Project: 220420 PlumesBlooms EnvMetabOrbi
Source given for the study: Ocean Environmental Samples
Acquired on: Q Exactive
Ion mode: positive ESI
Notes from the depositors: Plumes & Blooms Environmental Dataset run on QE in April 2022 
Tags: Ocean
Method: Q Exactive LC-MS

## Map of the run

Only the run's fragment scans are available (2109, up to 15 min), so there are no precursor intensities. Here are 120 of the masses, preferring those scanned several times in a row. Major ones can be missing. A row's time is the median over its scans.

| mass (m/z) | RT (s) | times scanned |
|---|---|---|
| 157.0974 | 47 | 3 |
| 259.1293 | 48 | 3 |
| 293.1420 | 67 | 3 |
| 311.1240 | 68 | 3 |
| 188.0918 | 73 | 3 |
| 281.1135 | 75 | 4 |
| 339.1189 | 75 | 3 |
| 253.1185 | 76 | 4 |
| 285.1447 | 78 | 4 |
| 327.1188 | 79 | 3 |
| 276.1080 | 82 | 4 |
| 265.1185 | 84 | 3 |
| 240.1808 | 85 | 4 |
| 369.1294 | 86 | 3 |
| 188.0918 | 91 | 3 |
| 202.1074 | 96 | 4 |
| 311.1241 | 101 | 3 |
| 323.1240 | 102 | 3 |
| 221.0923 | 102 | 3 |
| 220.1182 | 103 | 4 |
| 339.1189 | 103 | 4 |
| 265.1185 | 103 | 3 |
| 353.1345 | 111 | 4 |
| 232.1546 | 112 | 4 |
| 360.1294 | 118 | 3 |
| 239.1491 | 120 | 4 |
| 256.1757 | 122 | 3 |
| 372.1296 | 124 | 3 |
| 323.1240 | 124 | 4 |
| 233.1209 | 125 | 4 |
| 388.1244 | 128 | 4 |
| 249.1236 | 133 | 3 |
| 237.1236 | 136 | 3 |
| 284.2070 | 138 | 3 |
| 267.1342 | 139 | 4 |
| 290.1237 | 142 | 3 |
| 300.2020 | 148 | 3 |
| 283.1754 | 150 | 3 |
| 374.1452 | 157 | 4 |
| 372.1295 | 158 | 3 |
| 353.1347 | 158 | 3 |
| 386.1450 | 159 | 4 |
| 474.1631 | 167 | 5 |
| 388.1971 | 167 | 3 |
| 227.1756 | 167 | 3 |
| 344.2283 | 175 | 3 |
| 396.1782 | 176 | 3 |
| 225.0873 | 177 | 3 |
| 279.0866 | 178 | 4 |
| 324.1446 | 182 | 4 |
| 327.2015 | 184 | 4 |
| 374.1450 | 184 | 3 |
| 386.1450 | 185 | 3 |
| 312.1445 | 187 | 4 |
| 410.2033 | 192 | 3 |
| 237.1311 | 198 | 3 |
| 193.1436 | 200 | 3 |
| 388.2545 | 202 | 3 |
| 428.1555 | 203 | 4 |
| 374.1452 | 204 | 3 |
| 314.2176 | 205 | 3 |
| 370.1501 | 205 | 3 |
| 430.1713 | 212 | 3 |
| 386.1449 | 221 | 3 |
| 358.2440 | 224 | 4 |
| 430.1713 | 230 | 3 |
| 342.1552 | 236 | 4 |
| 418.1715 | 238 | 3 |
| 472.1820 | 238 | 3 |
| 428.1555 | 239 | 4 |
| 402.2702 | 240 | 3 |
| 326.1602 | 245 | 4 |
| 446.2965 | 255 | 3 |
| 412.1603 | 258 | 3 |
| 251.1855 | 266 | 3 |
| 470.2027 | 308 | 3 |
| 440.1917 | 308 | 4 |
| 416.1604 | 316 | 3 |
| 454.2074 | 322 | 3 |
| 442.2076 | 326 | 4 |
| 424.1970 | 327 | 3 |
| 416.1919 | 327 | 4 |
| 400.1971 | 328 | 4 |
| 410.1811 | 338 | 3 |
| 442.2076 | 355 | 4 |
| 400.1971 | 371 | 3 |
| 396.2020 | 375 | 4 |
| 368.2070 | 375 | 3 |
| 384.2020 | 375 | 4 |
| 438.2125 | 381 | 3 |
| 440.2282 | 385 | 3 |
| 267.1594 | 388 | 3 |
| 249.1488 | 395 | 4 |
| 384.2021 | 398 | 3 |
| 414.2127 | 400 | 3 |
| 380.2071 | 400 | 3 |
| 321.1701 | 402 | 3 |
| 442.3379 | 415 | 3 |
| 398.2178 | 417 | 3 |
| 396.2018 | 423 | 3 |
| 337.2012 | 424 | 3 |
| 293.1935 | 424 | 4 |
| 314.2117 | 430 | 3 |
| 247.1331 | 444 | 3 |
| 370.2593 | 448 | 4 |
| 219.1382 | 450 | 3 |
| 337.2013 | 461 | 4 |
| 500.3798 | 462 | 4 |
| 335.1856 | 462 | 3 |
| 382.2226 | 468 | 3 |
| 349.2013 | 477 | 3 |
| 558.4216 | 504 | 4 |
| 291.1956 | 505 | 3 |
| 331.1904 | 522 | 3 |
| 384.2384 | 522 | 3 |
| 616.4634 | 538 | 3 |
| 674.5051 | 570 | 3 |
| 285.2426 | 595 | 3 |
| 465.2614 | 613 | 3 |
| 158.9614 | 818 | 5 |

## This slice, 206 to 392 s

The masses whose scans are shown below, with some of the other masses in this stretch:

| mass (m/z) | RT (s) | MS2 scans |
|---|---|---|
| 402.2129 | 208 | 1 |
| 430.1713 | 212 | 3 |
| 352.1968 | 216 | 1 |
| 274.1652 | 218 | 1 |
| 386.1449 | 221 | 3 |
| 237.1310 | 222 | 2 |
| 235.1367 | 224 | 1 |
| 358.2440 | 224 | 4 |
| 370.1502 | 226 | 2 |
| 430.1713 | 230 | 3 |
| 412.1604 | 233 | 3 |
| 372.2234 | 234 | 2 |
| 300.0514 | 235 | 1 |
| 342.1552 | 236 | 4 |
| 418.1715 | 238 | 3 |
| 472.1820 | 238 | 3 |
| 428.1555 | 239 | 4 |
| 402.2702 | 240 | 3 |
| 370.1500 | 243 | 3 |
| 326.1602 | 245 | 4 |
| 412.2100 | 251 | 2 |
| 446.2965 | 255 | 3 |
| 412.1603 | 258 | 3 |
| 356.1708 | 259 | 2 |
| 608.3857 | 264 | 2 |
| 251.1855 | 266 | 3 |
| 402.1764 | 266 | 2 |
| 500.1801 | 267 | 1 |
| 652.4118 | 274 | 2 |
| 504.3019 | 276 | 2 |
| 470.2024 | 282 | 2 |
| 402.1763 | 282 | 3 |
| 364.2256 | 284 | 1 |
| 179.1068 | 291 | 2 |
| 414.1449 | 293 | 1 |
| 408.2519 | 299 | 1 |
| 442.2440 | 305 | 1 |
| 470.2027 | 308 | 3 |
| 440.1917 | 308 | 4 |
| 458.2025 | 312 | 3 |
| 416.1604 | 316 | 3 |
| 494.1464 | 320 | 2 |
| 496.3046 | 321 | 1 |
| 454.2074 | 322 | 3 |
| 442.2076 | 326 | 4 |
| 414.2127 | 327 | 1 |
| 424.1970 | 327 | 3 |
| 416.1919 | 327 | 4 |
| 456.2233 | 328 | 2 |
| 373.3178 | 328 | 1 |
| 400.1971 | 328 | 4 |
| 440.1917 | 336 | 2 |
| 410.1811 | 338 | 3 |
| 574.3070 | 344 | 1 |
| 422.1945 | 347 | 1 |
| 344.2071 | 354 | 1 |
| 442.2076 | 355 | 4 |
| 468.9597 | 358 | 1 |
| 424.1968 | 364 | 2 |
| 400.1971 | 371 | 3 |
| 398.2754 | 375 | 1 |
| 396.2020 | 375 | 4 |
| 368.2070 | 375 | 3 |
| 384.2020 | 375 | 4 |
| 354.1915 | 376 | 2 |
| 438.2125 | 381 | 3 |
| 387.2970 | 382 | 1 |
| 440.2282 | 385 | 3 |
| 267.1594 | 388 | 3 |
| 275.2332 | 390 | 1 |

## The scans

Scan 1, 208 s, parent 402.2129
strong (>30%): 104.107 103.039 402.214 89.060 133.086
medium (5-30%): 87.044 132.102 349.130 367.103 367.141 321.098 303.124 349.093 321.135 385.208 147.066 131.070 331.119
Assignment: Low-mass fragments fit 147.066 C6H11O4+, 133.086 C6H13O3+, 132.102 C6H14NO2+, 131.070 C6H11O3+, 104.107 C5H14NO+, 103.039 C4H7O3+, 89.060 C4H9O2+, 87.044 C4H7O2+. Commonly read as 133.086 (polyethylene glycol unit), 104.107 (choline), 89.060 (polyethylene glycol unit), though other structures fit. Ranked ion formulas (unconfirmed): C19H32NO8+ 0.28.

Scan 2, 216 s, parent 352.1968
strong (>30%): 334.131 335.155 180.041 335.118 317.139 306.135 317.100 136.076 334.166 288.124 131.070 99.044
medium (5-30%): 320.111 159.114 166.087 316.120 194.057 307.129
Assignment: Tentative composition C15H30NO8+. Another ion of the same compound would help confirm this.

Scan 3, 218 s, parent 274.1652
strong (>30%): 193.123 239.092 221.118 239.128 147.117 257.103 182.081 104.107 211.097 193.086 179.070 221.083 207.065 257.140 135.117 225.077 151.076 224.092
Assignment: Tentative composition C13H24NO5+. This scan alone may not settle the call.
Peaks: m/z 135.117 C10H15+; m/z 147.117 C11H15+; m/z 179.070 C10H11O3+; m/z 193.086 C11H13O3+; m/z 193.123 C12H17O2+; m/z 211.097 C11H15O4+; m/z 221.118 C13H17O3+ (2 H2O + NH3 lost); m/z 239.128 C13H19O4+ (H2O + NH3 lost)

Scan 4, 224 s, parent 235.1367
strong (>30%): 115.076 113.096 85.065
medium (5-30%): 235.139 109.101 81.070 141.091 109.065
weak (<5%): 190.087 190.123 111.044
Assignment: Ranked ion formulas (unconfirmed): C11H23O3S+ 0.64. Top candidate: [M+H]+ of C11H22O3S. Under C11H23O3S+: assigned ions: 141.091 C8H13O2+, 115.076 C6H11O2+, 113.096 C7H13O+, 109.101 C8H13+, 109.065 C7H9O+, 85.065 C5H9O+, 81.070 C6H9+.

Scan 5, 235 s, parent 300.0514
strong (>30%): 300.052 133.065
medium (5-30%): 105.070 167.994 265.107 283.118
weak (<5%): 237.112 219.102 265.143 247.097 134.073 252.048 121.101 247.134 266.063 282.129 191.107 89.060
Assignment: Neutral losses: CH4S to 252.048. Ranked ion formulas (unconfirmed): C16H14NOS2+ 0.54. Top candidate: [M+H]+ of C16H13NOS2. Under C16H14NOS2+: assigned ions: 266.063 C16H12NOS+, 252.048 C15H10NOS+, 167.994 C7H6NS2+, 133.065 C9H9O+, 105.070 C8H9+.

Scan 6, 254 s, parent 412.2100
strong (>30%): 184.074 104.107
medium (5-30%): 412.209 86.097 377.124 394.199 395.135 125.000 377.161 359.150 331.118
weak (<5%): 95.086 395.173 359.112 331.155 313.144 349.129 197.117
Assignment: Tentatively the lipid LPC 9:1;O (C17H34NO8P, [M+H]+).
Peaks: m/z 86.097 C5H12N+; m/z 95.086 C7H11+; m/z 104.107 C5H14NO+; m/z 125.000 C2H6O4P+; m/z 184.074 C5H15NO4P+; m/z 394.199 C17H33NO7P+ (H2O lost); m/z 412.209 precursor

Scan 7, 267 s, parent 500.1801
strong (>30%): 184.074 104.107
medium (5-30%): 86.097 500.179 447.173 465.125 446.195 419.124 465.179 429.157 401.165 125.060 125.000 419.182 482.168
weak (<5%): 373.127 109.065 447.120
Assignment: Low-mass fragments fit 125.060 C7H9O2+, 104.107 C5H14NO+, 86.097 C5H12N+. Commonly read as 104.107 (choline), though other structures fit. Ranked ion formulas (unconfirmed): C21H31N3O9P+ 0.28.

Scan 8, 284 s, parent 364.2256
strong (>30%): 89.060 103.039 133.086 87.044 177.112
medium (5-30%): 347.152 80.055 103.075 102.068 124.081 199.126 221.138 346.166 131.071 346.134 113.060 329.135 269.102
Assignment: Low-mass fragments fit 133.086 C6H13O3+, 131.071 C6H11O3+, 113.060 C6H9O2+, 103.075 C5H11O2+, 103.039 C4H7O3+, 89.060 C4H9O2+, 87.044 C4H7O2+. Commonly read as 133.086 (polyethylene glycol unit), 89.060 (polyethylene glycol unit), though other structures fit.

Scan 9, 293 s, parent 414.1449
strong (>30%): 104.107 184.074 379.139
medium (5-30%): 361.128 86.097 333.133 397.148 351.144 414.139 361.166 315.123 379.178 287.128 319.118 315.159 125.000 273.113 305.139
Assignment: Low-mass fragments fit 104.107 C5H14NO+, 86.097 C5H12N+. Commonly read as 104.107 (choline), though other structures fit.

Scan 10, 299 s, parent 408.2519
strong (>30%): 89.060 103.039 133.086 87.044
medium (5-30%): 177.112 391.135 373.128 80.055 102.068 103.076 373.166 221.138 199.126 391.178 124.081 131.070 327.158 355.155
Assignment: Low-mass fragments fit 133.086 C6H13O3+, 131.070 C6H11O3+, 103.076 C5H11O2+, 103.039 C4H7O3+, 89.060 C4H9O2+, 87.044 C4H7O2+. Commonly read as 133.086 (polyethylene glycol unit), 89.060 (polyethylene glycol unit), though other structures fit.

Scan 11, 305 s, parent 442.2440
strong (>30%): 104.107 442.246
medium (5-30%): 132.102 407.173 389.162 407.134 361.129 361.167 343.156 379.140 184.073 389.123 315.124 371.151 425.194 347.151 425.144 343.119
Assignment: Low-mass fragments fit 132.102 C6H14NO2+, 104.107 C5H14NO+. Commonly read as 104.107 (choline), though other structures fit.

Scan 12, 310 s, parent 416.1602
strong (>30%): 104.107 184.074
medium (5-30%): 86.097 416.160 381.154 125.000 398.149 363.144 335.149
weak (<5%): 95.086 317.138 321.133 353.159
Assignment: Low-mass fragments fit 104.107 C5H14NO+, 86.097 C5H12N+. Commonly read as 104.107 (choline), though other structures fit. Ranked ion formulas (unconfirmed): C15H32NO8P2+ 0.17; C20H28NNaO5P+ 0.10.

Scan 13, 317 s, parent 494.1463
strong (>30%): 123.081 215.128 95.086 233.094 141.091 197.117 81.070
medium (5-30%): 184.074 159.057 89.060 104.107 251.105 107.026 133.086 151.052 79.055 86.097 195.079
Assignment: Low-mass fragments fit 141.091 C8H13O2+, 133.086 C6H13O3+, 123.081 C8H11O+, 104.107 C5H14NO+, 95.086 C7H11+, 89.060 C4H9O2+, 86.097 C5H12N+, 81.070 C6H9+, 79.055 C6H7+. Commonly read as 89.060 (polyethylene glycol unit), though other structures fit.

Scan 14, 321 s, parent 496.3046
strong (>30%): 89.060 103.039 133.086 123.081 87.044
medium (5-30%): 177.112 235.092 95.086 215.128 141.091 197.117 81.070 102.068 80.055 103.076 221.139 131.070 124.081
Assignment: Tentative composition C23H47NO8P+. This spectrum alone may not be enough to confirm it.
Peaks: m/z 81.070 C6H9+; m/z 87.044 C4H7O2+; m/z 89.060 C4H9O2+; m/z 95.086 C7H11+; m/z 103.039 C4H7O3+; m/z 103.076 C5H11O2+; m/z 123.081 C8H11O+; m/z 131.070 C6H11O3+; m/z 133.086 C6H13O3+; m/z 141.091 C8H13O2+; m/z 177.112 C8H17O4+; m/z 197.117 C11H17O3+; m/z 215.128 C11H19O4+; m/z 221.139 C10H21O5+

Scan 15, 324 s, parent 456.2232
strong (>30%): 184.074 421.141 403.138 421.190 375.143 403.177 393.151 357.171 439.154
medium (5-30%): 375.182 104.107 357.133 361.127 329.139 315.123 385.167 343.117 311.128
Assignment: Low-mass fragments fit 104.107 C5H14NO+. Commonly read as 104.107 (choline), though other structures fit.

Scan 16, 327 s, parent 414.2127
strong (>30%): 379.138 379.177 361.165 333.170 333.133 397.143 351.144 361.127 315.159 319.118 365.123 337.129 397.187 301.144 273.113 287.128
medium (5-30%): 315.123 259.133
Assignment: C20H32NO8+; most likely C20H28O8 as [M+NH4]+. No structure assigned.
Peaks: m/z 287.128 C17H19O4+; m/z 301.144 C18H21O4+; m/z 315.123 C18H19O5+; m/z 315.159 C19H23O4+; m/z 319.118 C17H19O6+; m/z 333.133 C18H21O6+; m/z 333.170 C19H25O5+; m/z 337.129 C17H21O7+; m/z 351.144 C18H23O7+; m/z 361.165 C20H25O6+ (2 H2O + NH3 lost); m/z 379.177 C20H27O7+ (H2O + NH3 lost); m/z 397.187 C20H29O8+ (NH3 lost)

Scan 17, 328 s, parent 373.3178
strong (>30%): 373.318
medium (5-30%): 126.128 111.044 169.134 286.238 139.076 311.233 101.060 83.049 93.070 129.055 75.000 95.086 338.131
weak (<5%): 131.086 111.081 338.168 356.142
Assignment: Low-mass fragments fit 169.134 C9H17N2O+, 139.076 C8H11O2+, 131.086 C10H11+, 129.055 C6H9O3+, 126.128 C8H16N+, 111.081 C7H11O+, 111.044 C6H7O2+, 101.060 C5H9O2+, 95.086 C7H11+, 93.070 C7H9+, 83.049 C5H7O+. Ranked ion formulas (unconfirmed): C19H41N4O3+ 0.27.

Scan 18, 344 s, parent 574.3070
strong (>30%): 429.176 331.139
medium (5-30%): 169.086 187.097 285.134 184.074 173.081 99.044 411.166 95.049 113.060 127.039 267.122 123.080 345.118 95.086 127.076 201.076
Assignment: Low-mass fragments fit 173.081 C8H13O4+, 169.086 C9H13O3+, 127.076 C7H11O2+, 127.039 C6H7O3+, 123.080 C8H11O+, 113.060 C6H9O2+, 99.044 C5H7O2+, 95.086 C7H11+, 95.049 C6H7O+.

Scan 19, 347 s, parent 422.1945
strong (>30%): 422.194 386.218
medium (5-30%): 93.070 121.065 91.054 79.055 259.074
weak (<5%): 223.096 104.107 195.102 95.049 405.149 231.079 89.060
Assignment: Neutral losses: HCl to 386.218. Low-mass fragments fit 121.065 C8H9O+, 104.107 C5H14NO+, 93.070 C7H9+, 91.054 C7H7+, 79.055 C6H7+.

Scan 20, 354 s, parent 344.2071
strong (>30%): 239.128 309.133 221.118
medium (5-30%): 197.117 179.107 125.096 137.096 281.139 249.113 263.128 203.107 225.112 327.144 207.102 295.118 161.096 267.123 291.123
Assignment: C17H30NO6+; most likely C17H26O6 as [M+NH4]+. No structure assigned.
Peaks: m/z 125.096 C8H13O+; m/z 137.096 C9H13O+; m/z 161.096 C11H13O+; m/z 179.107 C11H15O2+; m/z 197.117 C11H17O3+; m/z 225.112 C12H17O4+; m/z 239.128 C13H19O4+; m/z 249.113 C14H17O4+; m/z 263.128 C15H19O4+; m/z 267.123 C14H19O5+; m/z 281.139 C15H21O5+

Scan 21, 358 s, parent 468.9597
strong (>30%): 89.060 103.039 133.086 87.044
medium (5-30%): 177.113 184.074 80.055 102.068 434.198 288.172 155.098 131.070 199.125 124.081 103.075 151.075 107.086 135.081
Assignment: Low-mass fragments fit 151.075 C9H11O2+, 135.081 C9H11O+, 133.086 C6H13O3+, 131.070 C6H11O3+, 107.086 C8H11+, 103.075 C5H11O2+, 103.039 C4H7O3+, 89.060 C4H9O2+, 87.044 C4H7O2+. Commonly read as 133.086 (polyethylene glycol unit), 89.060 (polyethylene glycol unit), though other structures fit.

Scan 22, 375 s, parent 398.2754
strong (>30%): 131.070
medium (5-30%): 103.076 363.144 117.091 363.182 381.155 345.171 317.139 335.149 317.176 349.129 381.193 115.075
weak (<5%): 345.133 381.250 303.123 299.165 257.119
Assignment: C18H40NO8+; most likely C18H36O8 as [M+NH4]+. No structure assigned. This scan alone may not settle the call.
Peaks: m/z 103.076 C5H11O2+; m/z 115.075 C6H11O2+; m/z 117.091 C6H13O2+; m/z 131.070 C6H11O3+

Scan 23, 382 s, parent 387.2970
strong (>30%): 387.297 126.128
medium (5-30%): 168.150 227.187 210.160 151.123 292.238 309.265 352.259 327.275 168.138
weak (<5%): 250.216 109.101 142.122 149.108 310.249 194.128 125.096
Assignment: Neutral losses: H2O + NH3 to 352.259, C2H4O2 to 327.275. Ranked ion formulas (unconfirmed): C19H39N4O4+ 0.50. Top candidate: [M+H]+ of C19H38N4O4. Under C19H39N4O4+: assigned ions: 352.259 C19H34N3O3+, 327.275 C17H35N4O2+, 310.249 C17H32N3O2+, 309.265 C17H33N4O+, 292.238 C17H30N3O+, 250.216 C16H28NO+, 227.187 C11H23N4O+, 210.160 C11H20N3O+, 194.128 C10H16N3O+, 168.150 C9H18N3+, 168.138 C10H18NO+, 151.123 C9H15N2+, 149.108 C9H13N2+, 142.122 C8H16NO+, 126.128 C8H16N+, 125.096 C8H13O+, 109.101 C8H13+.

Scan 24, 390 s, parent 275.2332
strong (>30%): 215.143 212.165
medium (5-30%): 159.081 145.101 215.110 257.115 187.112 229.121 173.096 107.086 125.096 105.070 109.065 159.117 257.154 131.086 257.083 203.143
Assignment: Low-mass fragments fit 125.096 C8H13O+.

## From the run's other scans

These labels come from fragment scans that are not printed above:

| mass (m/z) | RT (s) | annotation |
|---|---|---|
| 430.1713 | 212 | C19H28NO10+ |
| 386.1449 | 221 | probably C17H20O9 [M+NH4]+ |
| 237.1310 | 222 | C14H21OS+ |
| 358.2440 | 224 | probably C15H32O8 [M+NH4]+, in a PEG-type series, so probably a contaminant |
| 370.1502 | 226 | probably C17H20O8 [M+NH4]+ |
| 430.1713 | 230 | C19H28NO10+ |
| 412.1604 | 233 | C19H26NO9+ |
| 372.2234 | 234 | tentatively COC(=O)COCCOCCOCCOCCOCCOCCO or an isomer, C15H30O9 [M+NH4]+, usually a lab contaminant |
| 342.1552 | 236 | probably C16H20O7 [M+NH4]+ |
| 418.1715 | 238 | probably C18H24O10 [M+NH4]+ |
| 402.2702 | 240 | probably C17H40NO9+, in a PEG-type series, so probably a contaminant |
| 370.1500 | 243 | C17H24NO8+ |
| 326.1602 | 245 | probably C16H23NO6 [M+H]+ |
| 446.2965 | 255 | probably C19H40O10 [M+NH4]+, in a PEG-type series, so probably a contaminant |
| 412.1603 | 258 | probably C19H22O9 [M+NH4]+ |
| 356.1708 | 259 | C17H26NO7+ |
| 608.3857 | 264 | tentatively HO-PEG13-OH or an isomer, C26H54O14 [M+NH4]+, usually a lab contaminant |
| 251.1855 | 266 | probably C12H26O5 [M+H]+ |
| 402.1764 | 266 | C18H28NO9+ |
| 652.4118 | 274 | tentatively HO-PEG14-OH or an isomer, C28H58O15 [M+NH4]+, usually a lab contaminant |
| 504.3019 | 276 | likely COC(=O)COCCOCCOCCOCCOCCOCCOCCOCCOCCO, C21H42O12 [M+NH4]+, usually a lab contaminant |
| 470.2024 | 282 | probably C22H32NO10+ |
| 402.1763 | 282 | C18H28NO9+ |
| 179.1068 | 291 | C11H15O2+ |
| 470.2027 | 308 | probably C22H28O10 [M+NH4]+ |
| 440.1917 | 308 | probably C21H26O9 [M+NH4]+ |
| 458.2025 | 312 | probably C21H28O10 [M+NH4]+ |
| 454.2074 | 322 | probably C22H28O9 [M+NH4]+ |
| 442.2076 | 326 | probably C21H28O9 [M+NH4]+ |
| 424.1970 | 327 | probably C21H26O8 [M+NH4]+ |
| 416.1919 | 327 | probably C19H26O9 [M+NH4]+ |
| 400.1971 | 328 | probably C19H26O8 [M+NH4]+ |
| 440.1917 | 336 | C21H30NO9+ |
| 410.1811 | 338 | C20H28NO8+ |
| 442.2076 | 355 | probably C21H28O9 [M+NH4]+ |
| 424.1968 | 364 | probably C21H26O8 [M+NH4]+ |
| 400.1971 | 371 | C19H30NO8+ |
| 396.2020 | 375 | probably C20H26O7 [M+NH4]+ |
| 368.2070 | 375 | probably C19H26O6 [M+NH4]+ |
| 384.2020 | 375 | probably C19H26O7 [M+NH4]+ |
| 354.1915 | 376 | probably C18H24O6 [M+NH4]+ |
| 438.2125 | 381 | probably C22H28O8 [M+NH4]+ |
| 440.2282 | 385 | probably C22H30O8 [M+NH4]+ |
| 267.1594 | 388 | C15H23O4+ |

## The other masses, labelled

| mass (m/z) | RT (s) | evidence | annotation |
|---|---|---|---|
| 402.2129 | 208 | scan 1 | unknown |
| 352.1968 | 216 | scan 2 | tentatively C15H30NO8+ |
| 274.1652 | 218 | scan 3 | tentatively C13H24NO5+ |
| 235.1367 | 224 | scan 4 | unknown |
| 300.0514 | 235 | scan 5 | unknown |
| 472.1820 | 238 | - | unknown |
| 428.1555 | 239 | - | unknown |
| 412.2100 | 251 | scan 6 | tentatively LPC 9:1;O, C17H34NO8P [M+H]+ |
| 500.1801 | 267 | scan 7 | unknown |
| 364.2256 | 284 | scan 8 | unknown |
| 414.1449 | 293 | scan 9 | unknown |
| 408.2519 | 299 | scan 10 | unknown |
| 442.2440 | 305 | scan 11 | unknown |
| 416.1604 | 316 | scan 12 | unknown |
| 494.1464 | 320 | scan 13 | unknown |
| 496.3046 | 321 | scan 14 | tentatively C23H47NO8P+ |
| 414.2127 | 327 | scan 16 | probably C20H28O8 [M+NH4]+ |
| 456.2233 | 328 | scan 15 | unknown |
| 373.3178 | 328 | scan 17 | unknown |
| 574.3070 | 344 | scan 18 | unknown |
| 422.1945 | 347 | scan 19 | unknown |
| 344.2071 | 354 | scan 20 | probably C17H26O6 [M+NH4]+ |
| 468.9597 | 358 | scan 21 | unknown |
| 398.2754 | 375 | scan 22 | probably C18H36O8 [M+NH4]+ |
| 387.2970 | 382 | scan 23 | unknown |
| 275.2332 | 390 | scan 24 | unknown |